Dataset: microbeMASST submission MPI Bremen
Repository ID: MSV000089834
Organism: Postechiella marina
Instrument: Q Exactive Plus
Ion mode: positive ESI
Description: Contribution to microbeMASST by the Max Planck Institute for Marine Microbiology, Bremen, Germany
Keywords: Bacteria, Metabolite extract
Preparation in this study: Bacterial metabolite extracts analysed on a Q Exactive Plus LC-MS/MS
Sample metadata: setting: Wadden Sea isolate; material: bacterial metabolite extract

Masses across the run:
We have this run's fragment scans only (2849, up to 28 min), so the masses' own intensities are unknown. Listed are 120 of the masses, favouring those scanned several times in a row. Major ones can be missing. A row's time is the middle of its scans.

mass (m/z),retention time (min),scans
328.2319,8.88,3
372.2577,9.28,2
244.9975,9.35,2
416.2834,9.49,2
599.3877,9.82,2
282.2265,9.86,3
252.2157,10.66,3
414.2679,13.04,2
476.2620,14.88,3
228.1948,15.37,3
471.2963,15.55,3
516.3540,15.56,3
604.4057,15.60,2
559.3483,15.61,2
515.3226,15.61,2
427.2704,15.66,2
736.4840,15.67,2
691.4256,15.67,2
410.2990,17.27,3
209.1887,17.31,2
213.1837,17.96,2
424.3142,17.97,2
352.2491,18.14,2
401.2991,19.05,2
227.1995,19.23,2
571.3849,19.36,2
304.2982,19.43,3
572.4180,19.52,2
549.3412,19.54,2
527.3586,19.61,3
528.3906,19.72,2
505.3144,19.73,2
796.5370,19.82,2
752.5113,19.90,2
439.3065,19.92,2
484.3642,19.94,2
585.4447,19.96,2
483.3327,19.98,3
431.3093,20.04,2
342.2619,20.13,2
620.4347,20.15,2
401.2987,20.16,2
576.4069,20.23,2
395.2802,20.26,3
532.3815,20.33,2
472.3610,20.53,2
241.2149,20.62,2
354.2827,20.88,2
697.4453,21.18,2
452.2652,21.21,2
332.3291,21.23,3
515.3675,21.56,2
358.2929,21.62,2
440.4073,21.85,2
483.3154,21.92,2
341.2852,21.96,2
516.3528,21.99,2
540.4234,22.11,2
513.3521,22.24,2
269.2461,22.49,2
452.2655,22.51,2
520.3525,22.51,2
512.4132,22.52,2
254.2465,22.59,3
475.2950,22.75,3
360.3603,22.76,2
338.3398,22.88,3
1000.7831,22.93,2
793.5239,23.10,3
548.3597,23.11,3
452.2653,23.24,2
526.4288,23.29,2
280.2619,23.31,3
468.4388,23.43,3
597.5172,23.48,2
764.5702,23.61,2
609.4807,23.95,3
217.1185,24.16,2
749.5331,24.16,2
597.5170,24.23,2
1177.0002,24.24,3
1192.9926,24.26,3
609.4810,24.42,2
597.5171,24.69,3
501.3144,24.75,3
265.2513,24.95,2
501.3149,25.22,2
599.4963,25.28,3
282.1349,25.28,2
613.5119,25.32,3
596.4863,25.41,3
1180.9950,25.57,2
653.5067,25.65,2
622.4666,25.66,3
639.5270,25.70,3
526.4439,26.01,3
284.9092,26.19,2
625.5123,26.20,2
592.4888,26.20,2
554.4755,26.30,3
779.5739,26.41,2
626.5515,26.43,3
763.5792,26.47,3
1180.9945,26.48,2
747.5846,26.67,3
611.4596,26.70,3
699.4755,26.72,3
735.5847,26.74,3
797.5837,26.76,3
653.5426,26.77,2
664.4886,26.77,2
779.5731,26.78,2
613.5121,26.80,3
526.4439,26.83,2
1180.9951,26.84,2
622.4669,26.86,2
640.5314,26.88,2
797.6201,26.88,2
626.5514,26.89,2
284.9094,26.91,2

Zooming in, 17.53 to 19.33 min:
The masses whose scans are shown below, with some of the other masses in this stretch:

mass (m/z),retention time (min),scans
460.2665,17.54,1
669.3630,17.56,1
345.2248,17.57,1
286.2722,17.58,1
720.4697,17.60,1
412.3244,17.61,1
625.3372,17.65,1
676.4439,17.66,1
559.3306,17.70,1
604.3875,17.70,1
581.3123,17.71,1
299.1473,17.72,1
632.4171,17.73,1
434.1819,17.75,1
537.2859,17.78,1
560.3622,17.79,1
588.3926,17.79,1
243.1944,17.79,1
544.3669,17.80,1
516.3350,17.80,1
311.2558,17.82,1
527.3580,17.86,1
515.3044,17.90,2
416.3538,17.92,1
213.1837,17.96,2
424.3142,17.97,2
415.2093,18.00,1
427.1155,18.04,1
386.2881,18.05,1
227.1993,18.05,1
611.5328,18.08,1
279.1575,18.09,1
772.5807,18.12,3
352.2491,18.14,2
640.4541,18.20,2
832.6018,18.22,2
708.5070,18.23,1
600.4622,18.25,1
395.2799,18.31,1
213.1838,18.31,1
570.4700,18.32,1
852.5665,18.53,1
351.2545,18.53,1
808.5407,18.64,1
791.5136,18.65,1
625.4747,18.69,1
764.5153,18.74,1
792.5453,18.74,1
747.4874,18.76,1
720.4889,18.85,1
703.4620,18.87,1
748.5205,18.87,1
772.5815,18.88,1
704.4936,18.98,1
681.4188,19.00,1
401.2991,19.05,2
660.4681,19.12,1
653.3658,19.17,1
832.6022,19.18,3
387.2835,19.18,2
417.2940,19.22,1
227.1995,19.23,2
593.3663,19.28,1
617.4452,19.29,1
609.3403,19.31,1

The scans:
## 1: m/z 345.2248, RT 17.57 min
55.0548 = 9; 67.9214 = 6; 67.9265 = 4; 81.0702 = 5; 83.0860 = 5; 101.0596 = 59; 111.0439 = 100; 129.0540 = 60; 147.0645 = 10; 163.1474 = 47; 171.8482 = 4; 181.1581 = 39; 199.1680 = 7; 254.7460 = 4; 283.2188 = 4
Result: Likely formula C18H32O6 ([M+H]+, ion C18H33O6+). (p = 0.99). Class: Fatty Acyls.
Possible structures for C18H32O6 [M+H]+ (probability):
  O=C(O)CCCCCCCCCCCOC(=O)CCCCC(=O)O (in silico), p=0.12
  CCCCCCCCCC(CC(=O)O)OC(=O)CCCCC(=O)O (in silico), p=0.03
  not listed, p=0.85
Peaks:
  m/z 55.0548 C4H7+
  m/z 81.0702 C6H9+
  m/z 83.0860 C6H11+
  m/z 101.0596 C5H9O2+
  m/z 111.0439 C6H7O2+
  m/z 129.0540 C6H9O3+
  m/z 147.0645 C6H11O4+
  m/z 163.1474 C12H19+
  m/z 181.1581 C12H21O+
  m/z 199.1680 C12H23O2+

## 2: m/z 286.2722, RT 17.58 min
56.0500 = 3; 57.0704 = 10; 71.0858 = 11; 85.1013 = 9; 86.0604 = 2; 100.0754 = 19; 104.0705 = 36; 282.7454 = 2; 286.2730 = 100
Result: Likely formula C17H35NO2 ([M+H]+, ion C17H36NO2+). (p = 0.74).
Possible structures for C17H35NO2 [M+H]+ (probability):
  4-oxido-4-tridecylmorpholin-4-ium, CCCCCCCCCCCCC[N+]1([O-])CCOCC1, p=0.10
  not listed, p=0.90
Peaks:
  m/z 56.0500 C3H6N+
  m/z 57.0704 C4H9+
  m/z 71.0858 C5H11+
  m/z 85.1013 C6H13+
  m/z 86.0604 C4H8NO+
  m/z 100.0754 C5H10NO+
  m/z 104.0705 C4H10NO2+
  m/z 286.2730 C17H36NO2+ precursor

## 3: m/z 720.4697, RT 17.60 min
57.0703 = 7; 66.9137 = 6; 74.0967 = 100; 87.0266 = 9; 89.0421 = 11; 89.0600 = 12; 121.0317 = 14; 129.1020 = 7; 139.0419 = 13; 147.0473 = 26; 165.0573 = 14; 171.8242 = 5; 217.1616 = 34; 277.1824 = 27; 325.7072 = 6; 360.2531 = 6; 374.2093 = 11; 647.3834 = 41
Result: Fragments with one fitting formula: 129.1020 C6H13N2O+, 89.0600 C4H9O2+, 74.0967 C4H12N+, 57.0703 C4H9+. No confident formula. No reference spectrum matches.

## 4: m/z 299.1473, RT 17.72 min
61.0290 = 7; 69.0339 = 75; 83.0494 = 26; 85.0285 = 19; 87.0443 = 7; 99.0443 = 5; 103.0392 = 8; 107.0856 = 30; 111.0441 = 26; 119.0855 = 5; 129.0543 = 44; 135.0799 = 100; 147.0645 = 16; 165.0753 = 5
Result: Likely formula C15H22O6 ([M+H]+, ion C15H23O6+). (p = 0.98).
Possible structures for C15H22O6 [M+H]+ (probability):
  Cc1ccc(C2OCC(O)C(C(O)C(O)CO)O2)cc1C, p=0.14
  Cc1ccc(C2OC(CO)C(O)C(C(O)CO)O2)cc1C, p=0.11
  Cc1ccc(C2OCC(O)C(C(O)C(O)CO)O2)c(C)c1, p=0.05
  not listed, p=0.70
Peaks:
  m/z 61.0290 C2H5O2+
  m/z 69.0339 C4H5O+
  m/z 83.0494 C5H7O+
  m/z 85.0285 C4H5O2+
  m/z 87.0443 C4H7O2+
  m/z 99.0443 C5H7O2+
  m/z 103.0392 C4H7O3+
  m/z 107.0856 C8H11+
  m/z 111.0441 C6H7O2+
  m/z 119.0855 C9H11+
  m/z 129.0543 C6H9O3+
  m/z 135.0799 C9H11O+
  m/z 147.0645 C6H11O4+
  m/z 165.0753 C6H13O5+

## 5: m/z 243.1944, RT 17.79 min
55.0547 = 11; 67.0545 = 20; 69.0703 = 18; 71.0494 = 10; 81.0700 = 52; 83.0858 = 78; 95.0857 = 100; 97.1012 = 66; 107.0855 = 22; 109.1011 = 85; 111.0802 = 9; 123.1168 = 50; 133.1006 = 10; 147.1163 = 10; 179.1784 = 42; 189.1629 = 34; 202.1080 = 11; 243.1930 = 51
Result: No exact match. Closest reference: Dodecanedioic acid, O=C(O)CCCCCCCCCCC(=O)O ([M+H-H2O]+ 213.1485), shifted by +30.0470 (+C2H6). 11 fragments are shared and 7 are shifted. That gives C14H27O3+. The scaffold is a hypothesis.
Peaks:
  m/z 55.0547 C4H7+
  m/z 67.0545 C5H7+
  m/z 69.0703 C5H9+
  m/z 71.0494 C4H7O+
  m/z 81.0700 C6H9+
  m/z 83.0858 C6H11+
  m/z 95.0857 C7H11+
  m/z 97.1012 C7H13+
  m/z 107.0855 C8H11+
  m/z 109.1011 C8H13+
  m/z 111.0802 C7H11O+
  m/z 123.1168 C9H15+
  m/z 133.1006 C10H13+
  m/z 147.1163 C11H15+
  m/z 179.1784 C13H23+
  m/z 189.1629 C14H21+
  m/z 243.1930 C14H27O3+ precursor

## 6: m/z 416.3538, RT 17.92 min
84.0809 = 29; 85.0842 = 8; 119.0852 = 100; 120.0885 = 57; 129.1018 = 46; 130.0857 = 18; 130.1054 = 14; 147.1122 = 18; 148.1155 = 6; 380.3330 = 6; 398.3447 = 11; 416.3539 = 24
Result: Neutral losses: H2O to 398.3447. Fragments with one fitting formula: 147.1122 C6H15N2O2+, 129.1018 C6H13N2O+, 119.0852 C9H11+, 84.0809 C5H10N+. No confident formula. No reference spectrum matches.

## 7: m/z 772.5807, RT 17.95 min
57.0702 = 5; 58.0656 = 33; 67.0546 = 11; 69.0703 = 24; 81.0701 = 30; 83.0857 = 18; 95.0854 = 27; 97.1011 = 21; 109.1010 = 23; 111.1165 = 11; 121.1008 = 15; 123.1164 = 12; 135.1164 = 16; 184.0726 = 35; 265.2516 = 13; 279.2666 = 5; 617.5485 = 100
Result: [M+H]+ of PE 38:2, C43H82NO8P. (p = 0.96).
Peaks:
  m/z 57.0702 C4H9+
  m/z 58.0656 C3H8N+
  m/z 67.0546 C5H7+
  m/z 69.0703 C5H9+
  m/z 81.0701 C6H9+
  m/z 83.0857 C6H11+
  m/z 95.0854 C7H11+
  m/z 97.1011 C7H13+
  m/z 109.1010 C8H13+
  m/z 111.1165 C8H15+
  m/z 121.1008 C9H13+
  m/z 123.1164 C9H15+
  m/z 135.1164 C10H15+
  m/z 184.0726 C5H15NO4P+
  m/z 265.2516 C18H33O+
  m/z 279.2666 C19H35O+
  m/z 617.5485 C40H73O4+

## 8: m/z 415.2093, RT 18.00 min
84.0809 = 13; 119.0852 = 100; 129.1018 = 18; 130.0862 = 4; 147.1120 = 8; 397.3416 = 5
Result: Fragments with one fitting formula: 147.1120 C6H15N2O2+, 119.0852 C9H11+, 84.0809 C5H10N+. No confident formula. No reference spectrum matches.

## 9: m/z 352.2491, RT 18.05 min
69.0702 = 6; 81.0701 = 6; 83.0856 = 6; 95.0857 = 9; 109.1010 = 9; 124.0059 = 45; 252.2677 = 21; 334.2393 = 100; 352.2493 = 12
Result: Likely formula C17H37NO4S ([M+H]+, ion C17H38NO4S+). (p = 0.99). Class: Organic sulfonic acids and derivatives.
Peaks:
  m/z 69.0702 C5H9+
  m/z 81.0701 C6H9+
  m/z 83.0856 C6H11+
  m/z 95.0857 C7H11+
  m/z 109.1010 C8H13+
  m/z 124.0059 C2H6NO3S+
  m/z 252.2677 C17H34N+
  m/z 334.2393 C17H36NO3S+
  m/z 352.2493 C17H38NO4S+ precursor

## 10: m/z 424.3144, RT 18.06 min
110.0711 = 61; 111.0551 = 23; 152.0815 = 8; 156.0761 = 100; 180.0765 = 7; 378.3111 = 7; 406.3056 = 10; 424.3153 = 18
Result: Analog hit: 3-hydroxytetradecanoyl histidine | CCCCCCCCCCCC(O)CC(=O)NC(Cc1c[nH]cn1)C(=O)O | [M+H]+ | delta +42.0470 | +C3H6. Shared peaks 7, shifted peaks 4. Formula C23H41N3O4, [M+H]+. Suggests C3H6 more (longer chain).
Peaks:
  m/z 110.0711 C5H8N3+
  m/z 111.0551 C5H7N2O+
  m/z 152.0815 C7H10N3O+
  m/z 156.0761 C6H10N3O2+
  m/z 180.0765 C8H10N3O2+
  m/z 378.3111 C22H40N3O2+
  m/z 406.3056 C23H40N3O3+
  m/z 424.3153 C23H42N3O4+ precursor

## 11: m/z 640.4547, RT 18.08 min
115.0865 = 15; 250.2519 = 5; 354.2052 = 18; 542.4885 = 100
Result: Ion formula probably C34H67NNaO6S+. (p = 0.60).
Possible structures for C34H67NO6S [M+Na]+ (probability):
  Flavocristamide A, CC(C)CCCCCCCCCC=CC(O)C(CS(=O)(=O)O)NC(=O)CC(O)CCCCCCCCCCCC(C)C, p=0.37
  not listed, p=0.63
Peaks:
  m/z 250.2519 C17H32N+
  m/z 542.4885 C34H65NNaO2+

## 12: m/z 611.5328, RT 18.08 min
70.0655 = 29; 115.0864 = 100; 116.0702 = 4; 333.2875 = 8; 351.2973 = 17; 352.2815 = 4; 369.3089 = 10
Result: Likely formula C36H70N2O5 ([M+H]+, ion C36H71N2O5+). (p = 0.99).
Possible structures for C36H70N2O5 [M+H]+ (probability):
  CCCCCCCCCCCCCC(CC(=O)NC(CCCN)C(=O)O)OC(=O)CCCCCCCCCCCC(C)C (in silico), p=0.08
  CC(C)CCCCCCCCCCCC(=O)OC(CCCCCCCCCCC(C)C)CC(=O)NC(CCCN)C(=O)O (in silico), p=0.03
  not listed, p=0.89
Peaks:
  m/z 70.0655 C4H8N+
  m/z 115.0864 C5H11N2O+
  m/z 116.0702 C5H10NO2+

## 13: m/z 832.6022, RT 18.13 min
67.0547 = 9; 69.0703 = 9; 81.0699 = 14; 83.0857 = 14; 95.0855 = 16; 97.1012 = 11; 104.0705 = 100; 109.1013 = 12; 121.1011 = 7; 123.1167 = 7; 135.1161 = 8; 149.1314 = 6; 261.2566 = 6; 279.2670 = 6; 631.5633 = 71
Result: Fragments with one fitting formula: 135.1161 C10H15+, 123.1167 C9H15+, 121.1011 C9H13+, 109.1013 C8H13+, 104.0705 C4H10NO2+, 97.1012 C7H13+, 95.0855 C7H11+, 83.0857 C6H11+, 81.0699 C6H9+, 69.0703 C5H9+, 67.0547 C5H7+. No confident formula. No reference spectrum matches.

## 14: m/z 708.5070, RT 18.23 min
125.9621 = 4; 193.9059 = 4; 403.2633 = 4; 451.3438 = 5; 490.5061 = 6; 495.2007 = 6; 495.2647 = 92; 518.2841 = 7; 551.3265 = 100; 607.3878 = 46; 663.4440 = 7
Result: Formula candidates: C46H66N3O3+, score 0.11. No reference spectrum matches.

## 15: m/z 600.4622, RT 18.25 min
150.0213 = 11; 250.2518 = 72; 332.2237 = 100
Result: Composition C34H66NO5S+; not identified further. (p = 0.91).
Possible structures (probability):
  Flavocristamide A, CC(C)CCCCCCCCCC=CC(O)C(CS(=O)(=O)O)NC(=O)CC(O)CCCCCCCCCCCC(C)C as [M+H-H2O]+, p=0.19
  CCCCCCCC=CCCCCCCCC(=O)NC(CS(=O)(=O)O)C(O)C=CCCCCCCCCCCCC as [M+H]+, p=0.05
  not listed, p=0.76
Peaks:
  m/z 150.0213 C4H8NO3S+
  m/z 250.2518 C17H32N+
  m/z 332.2237 C17H34NO3S+

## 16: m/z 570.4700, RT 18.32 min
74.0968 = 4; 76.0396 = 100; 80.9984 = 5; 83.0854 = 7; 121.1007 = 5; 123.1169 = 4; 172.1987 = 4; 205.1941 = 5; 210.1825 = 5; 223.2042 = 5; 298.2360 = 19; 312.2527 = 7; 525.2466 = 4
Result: Composition C33H64NO6+; not identified further. (p = 0.94). Class: Carboxylic acids and derivatives.
Peaks:
  m/z 74.0968 C4H12N+
  m/z 76.0396 C2H6NO2+
  m/z 83.0854 C6H11+
  m/z 121.1007 C9H13+
  m/z 123.1169 C9H15+
  m/z 205.1941 C15H25+
  m/z 298.2360 C17H32NO3+
  m/z 312.2527 C18H34NO3+

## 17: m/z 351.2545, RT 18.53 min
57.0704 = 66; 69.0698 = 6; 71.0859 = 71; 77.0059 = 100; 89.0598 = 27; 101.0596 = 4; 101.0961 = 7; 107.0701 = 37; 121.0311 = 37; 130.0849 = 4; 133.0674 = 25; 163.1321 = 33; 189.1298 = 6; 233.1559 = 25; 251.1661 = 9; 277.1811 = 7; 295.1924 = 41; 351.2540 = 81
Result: Ion formula probably C18H39O4S+. (p = 0.58).
Peaks:
  m/z 57.0704 C4H9+
  m/z 69.0698 C5H9+
  m/z 71.0859 C5H11+
  m/z 77.0059 C2H5OS+
  m/z 101.0596 C5H9O2+
  m/z 101.0961 C6H13O+
  m/z 107.0701 C4H11O3+
  m/z 121.0311 C4H9O2S+
  m/z 133.0674 C6H13OS+
  m/z 163.1321 C8H19O3+
  m/z 189.1298 C10H21OS+
  m/z 233.1559 C12H25O2S+
  m/z 251.1661 C12H27O3S+
  m/z 295.1924 C14H31O4S+
  m/z 351.2540 C18H39O4S+ precursor

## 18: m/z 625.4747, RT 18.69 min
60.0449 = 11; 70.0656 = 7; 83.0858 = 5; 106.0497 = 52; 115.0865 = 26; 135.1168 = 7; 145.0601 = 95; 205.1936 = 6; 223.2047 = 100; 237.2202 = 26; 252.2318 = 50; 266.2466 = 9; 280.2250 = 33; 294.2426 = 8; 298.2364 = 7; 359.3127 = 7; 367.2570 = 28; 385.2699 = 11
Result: Likely formula C35H64N2O7 ([M+H]+, ion C35H65N2O7+). (p = 0.97). Class: Carboxylic acids and derivatives.
Possible structures for C35H64N2O7 [M+H]+ (probability):
  CCCCCC=CCCCCCCCC(=O)OC(CCCCCCC)CCCCCCC(=O)NCC(=O)NC(CO)C(=O)O, p=0.18
  CC(C)CCCCCCCC=CCCC(=O)OC(CCCCCCCCCC(C)C)CC(=O)NCC(=O)NC(CO)C(=O)O (in silico), p=0.09
  not listed, p=0.73
Peaks:
  m/z 60.0449 C2H6NO+
  m/z 70.0656 C4H8N+
  m/z 83.0858 C6H11+
  m/z 106.0497 C3H8NO3+
  m/z 115.0865 C5H11N2O+
  m/z 135.1168 C10H15+
  m/z 145.0601 C5H9N2O3+
  m/z 223.2047 C15H27O+
  m/z 237.2202 C16H29O+
  m/z 252.2318 C16H30NO+
  m/z 266.2466 C17H32NO+
  m/z 294.2426 C18H32NO2+
  m/z 298.2364 C17H32NO3+
  m/z 367.2570 C20H35N2O4+
  m/z 385.2699 C20H37N2O5+

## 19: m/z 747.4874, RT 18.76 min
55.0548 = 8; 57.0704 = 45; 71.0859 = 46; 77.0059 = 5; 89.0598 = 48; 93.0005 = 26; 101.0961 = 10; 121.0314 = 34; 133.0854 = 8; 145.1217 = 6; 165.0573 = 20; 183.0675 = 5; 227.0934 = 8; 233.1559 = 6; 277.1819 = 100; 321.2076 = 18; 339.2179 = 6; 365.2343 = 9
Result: Fragments with one fitting formula: 101.0961 C6H13O+, 89.0598 C4H9O2+, 71.0859 C5H11+, 57.0704 C4H9+, 55.0548 C4H7+. No confident formula. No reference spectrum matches.

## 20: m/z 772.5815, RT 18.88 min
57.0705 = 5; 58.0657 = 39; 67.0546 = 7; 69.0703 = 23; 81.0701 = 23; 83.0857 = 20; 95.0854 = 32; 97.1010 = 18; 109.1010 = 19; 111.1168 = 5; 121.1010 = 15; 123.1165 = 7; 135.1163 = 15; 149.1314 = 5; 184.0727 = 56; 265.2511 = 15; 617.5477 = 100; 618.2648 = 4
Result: Composition C43H83NO8P+; not identified further. (p = 0.99). Class: Glycerophospholipids.
Peaks:
  m/z 57.0705 C4H9+
  m/z 58.0657 C3H8N+
  m/z 67.0546 C5H7+
  m/z 69.0703 C5H9+
  m/z 81.0701 C6H9+
  m/z 83.0857 C6H11+
  m/z 95.0854 C7H11+
  m/z 97.1010 C7H13+
  m/z 109.1010 C8H13+
  m/z 111.1168 C8H15+
  m/z 121.1010 C9H13+
  m/z 123.1165 C9H15+
  m/z 135.1163 C10H15+
  m/z 149.1314 C11H17+
  m/z 184.0727 C5H15NO4P+
  m/z 265.2511 C18H33O+
  m/z 617.5477 C40H73O4+

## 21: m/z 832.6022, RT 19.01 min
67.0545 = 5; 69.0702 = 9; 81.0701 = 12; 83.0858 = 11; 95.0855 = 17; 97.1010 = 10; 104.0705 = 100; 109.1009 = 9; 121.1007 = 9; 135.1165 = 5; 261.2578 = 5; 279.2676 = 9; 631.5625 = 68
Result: Fragments with one fitting formula: 121.1007 C9H13+, 109.1009 C8H13+, 104.0705 C4H10NO2+, 97.1010 C7H13+, 95.0855 C7H11+, 83.0858 C6H11+, 81.0701 C6H9+, 69.0702 C5H9+. No confident formula. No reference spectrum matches.

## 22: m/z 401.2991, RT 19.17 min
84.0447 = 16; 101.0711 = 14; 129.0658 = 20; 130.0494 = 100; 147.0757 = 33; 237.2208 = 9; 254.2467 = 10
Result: Likely formula C21H40N2O5 ([M+H]+, ion C21H41N2O5+). (p = 0.98).
Possible structures for C21H40N2O5 [M+H]+ (probability):
  CCCCCCCCC(O)CCCCCCC(=O)NC(CCC(N)=O)C(=O)O (in silico), p=0.09
  3-hydroxyhexadecanoyl glutamine, CCCCCCCCCCCCCC(O)CC(=O)NC(CCC(N)=O)C(=O)O (in silico), p=0.07
  NC(=O)CCC(NC(=O)CCCCCCCCCCCCCCCO)C(=O)O (in silico), p=0.05
  not listed, p=0.79
Peaks:
  m/z 84.0447 C4H6NO+
  m/z 101.0711 C4H9N2O+
  m/z 129.0658 C5H9N2O2+
  m/z 130.0494 C5H8NO3+
  m/z 147.0757 C5H11N2O3+
  m/z 237.2208 C16H29O+
  m/z 254.2467 C16H32NO+

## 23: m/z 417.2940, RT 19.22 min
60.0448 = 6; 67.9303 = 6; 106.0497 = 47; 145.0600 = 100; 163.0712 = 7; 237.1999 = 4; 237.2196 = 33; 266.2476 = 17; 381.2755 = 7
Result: Likely formula C21H40N2O6 ([M+H]+, ion C21H41N2O6+). (p = 0.94). Class: Carboxylic acids and derivatives.
Possible structures for C21H40N2O6 [M+H]+ (probability):
  CCCCCCCCCCCCCC(O)CC(=O)NCC(=O)NC(CO)C(=O)O (in silico), p=0.15
  CC(C)CCCCCCCCCCC(O)CC(=O)NCC(=O)NC(CO)C(=O)O (in silico), p=0.06
  not listed, p=0.79
Peaks:
  m/z 60.0448 C2H6NO+
  m/z 106.0497 C3H8NO3+
  m/z 145.0600 C5H9N2O3+
  m/z 163.0712 C5H11N2O4+
  m/z 266.2476 C17H32NO+
  m/z 381.2755 C21H37N2O4+

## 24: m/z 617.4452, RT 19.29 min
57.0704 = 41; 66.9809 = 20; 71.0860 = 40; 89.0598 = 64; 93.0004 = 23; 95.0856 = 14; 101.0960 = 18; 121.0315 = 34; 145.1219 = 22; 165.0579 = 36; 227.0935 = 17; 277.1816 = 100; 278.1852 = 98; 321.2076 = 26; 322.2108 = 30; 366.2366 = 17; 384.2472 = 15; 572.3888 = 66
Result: Neutral losses: C2H7N to 572.3888. Fragments with one fitting formula: 145.1219 C8H17O2+, 101.0960 C6H13O+, 95.0856 C7H11+, 89.0598 C4H9O2+, 71.0860 C5H11+, 57.0704 C4H9+. No confident formula. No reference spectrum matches.

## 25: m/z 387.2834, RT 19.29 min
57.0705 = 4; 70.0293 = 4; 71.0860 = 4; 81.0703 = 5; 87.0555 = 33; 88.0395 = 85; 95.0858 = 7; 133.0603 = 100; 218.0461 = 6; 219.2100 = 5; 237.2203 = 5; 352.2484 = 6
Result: Likely formula C20H38N2O5 ([M+H]+, ion C20H39N2O5+). (p = 0.98). Class: Carboxylic acids and derivatives.
Peaks:
  m/z 57.0705 C4H9+
  m/z 70.0293 C3H4NO+
  m/z 71.0860 C5H11+
  m/z 81.0703 C6H9+
  m/z 87.0555 C3H7N2O+
  m/z 88.0395 C3H6NO2+
  m/z 95.0858 C7H11+
  m/z 133.0603 C4H9N2O3+
  m/z 219.2100 C16H27+
  m/z 237.2203 C16H29O+
  m/z 352.2484 C20H34NO4+

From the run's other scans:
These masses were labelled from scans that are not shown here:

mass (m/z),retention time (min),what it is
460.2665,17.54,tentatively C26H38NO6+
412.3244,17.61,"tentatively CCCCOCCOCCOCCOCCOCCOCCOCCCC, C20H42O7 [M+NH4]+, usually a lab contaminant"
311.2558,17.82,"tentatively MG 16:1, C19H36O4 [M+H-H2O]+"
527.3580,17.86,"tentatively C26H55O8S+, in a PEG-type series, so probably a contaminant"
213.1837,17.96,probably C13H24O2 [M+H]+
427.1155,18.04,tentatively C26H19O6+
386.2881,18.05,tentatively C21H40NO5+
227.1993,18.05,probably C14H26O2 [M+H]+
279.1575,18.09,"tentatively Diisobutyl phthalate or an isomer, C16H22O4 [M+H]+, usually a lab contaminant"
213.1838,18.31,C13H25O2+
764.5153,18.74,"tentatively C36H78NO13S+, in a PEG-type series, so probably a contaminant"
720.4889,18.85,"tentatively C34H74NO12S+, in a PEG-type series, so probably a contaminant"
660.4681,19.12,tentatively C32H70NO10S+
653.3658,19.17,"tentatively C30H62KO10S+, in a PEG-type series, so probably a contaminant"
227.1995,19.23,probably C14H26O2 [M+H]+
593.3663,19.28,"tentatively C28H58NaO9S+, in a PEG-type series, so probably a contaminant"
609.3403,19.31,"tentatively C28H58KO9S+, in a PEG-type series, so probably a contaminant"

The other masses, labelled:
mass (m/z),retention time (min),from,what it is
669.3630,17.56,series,"probably a PEG-type polymer or detergent, in a series with steps of C2H4O"
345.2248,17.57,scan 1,probably C18H32O6 [M+H]+
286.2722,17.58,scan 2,probably C17H35NO2 [M+H]+
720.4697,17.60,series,"probably a PEG-type polymer or detergent, in a series with steps of C2H4O"
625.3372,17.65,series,"probably a PEG-type polymer or detergent, in a series with steps of C2H4O"
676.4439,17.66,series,"probably a PEG-type polymer or detergent, in a series with steps of C2H4O"
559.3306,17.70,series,"probably a PEG-type polymer or detergent, in a series with steps of C2H4O"
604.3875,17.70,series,"probably a PEG-type polymer or detergent, in a series with steps of C2H4O"
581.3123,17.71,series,"probably a PEG-type polymer or detergent, in a series with steps of C2H4O"
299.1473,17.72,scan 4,probably C15H22O6 [M+H]+
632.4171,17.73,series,"probably a PEG-type polymer or detergent, in a series with steps of C2H4O"
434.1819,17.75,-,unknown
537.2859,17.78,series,"probably a PEG-type polymer or detergent, in a series with steps of C2H4O"
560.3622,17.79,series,"probably a PEG-type polymer or detergent, in a series with steps of C2H4O"
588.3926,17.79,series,"probably a PEG-type polymer or detergent, in a series with steps of C2H4O"
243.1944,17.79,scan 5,C14H27O3+
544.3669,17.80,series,"probably a PEG-type polymer or detergent, in a series with steps of C2H4O"
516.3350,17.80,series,"probably a PEG-type polymer or detergent, in a series with steps of C2H4O"
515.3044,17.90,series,"probably a PEG-type polymer or detergent, in a series with steps of C2H4O"
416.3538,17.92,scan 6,unknown
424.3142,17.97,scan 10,probably C23H41N3O4 [M+H]+
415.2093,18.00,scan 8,unknown
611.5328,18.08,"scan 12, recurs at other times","probably C36H70N2O5 [M+H]+ (perhaps background, or a peak's tail)"
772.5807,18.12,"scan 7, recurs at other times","PE 38:2, C43H82NO8P [M+H]+ (perhaps background, or a peak's tail)"
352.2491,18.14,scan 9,probably C17H37NO4S [M+H]+
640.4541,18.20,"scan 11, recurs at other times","tentatively C34H67NNaO6S+ (perhaps background, or a peak's tail)"
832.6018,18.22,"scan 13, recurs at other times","unknown (perhaps background, or a peak's tail)"
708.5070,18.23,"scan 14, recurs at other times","unknown (perhaps background, or a peak's tail)"
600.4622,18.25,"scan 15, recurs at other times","C34H66NO5S+ (perhaps background, or a peak's tail)"
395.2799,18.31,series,"probably a PEG-type polymer or detergent, in a series with steps of C2H4O"
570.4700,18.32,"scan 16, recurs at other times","C33H64NO6+ (perhaps background, or a peak's tail)"
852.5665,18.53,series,"probably a PEG-type polymer or detergent, in a series with steps of C2H4O"
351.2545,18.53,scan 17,"tentatively C18H39O4S+, in a PEG-type series, so probably a contaminant"
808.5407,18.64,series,"probably a PEG-type polymer or detergent, in a series with steps of C2H4O"
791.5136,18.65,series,"probably a PEG-type polymer or detergent, in a series with steps of C2H4O"
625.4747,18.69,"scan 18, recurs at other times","probably C35H64N2O7 [M+H]+ (perhaps background, or a peak's tail)"
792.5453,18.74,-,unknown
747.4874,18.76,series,"probably a PEG-type polymer or detergent, in a series with steps of C2H4O"
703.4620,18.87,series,"probably a PEG-type polymer or detergent, in a series with steps of C2H4O"
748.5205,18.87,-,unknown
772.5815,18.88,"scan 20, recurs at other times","C43H83NO8P+ (perhaps background, or a peak's tail)"
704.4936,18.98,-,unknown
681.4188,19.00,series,"probably a PEG-type polymer or detergent, in a series with steps of C2H4O"
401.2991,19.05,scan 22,probably C21H40N2O5 [M+H]+
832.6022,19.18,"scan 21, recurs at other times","unknown (perhaps background, or a peak's tail)"
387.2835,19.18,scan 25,probably C20H38N2O5 [M+H]+
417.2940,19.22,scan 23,probably C21H40N2O6 [M+H]+
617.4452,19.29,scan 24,unknown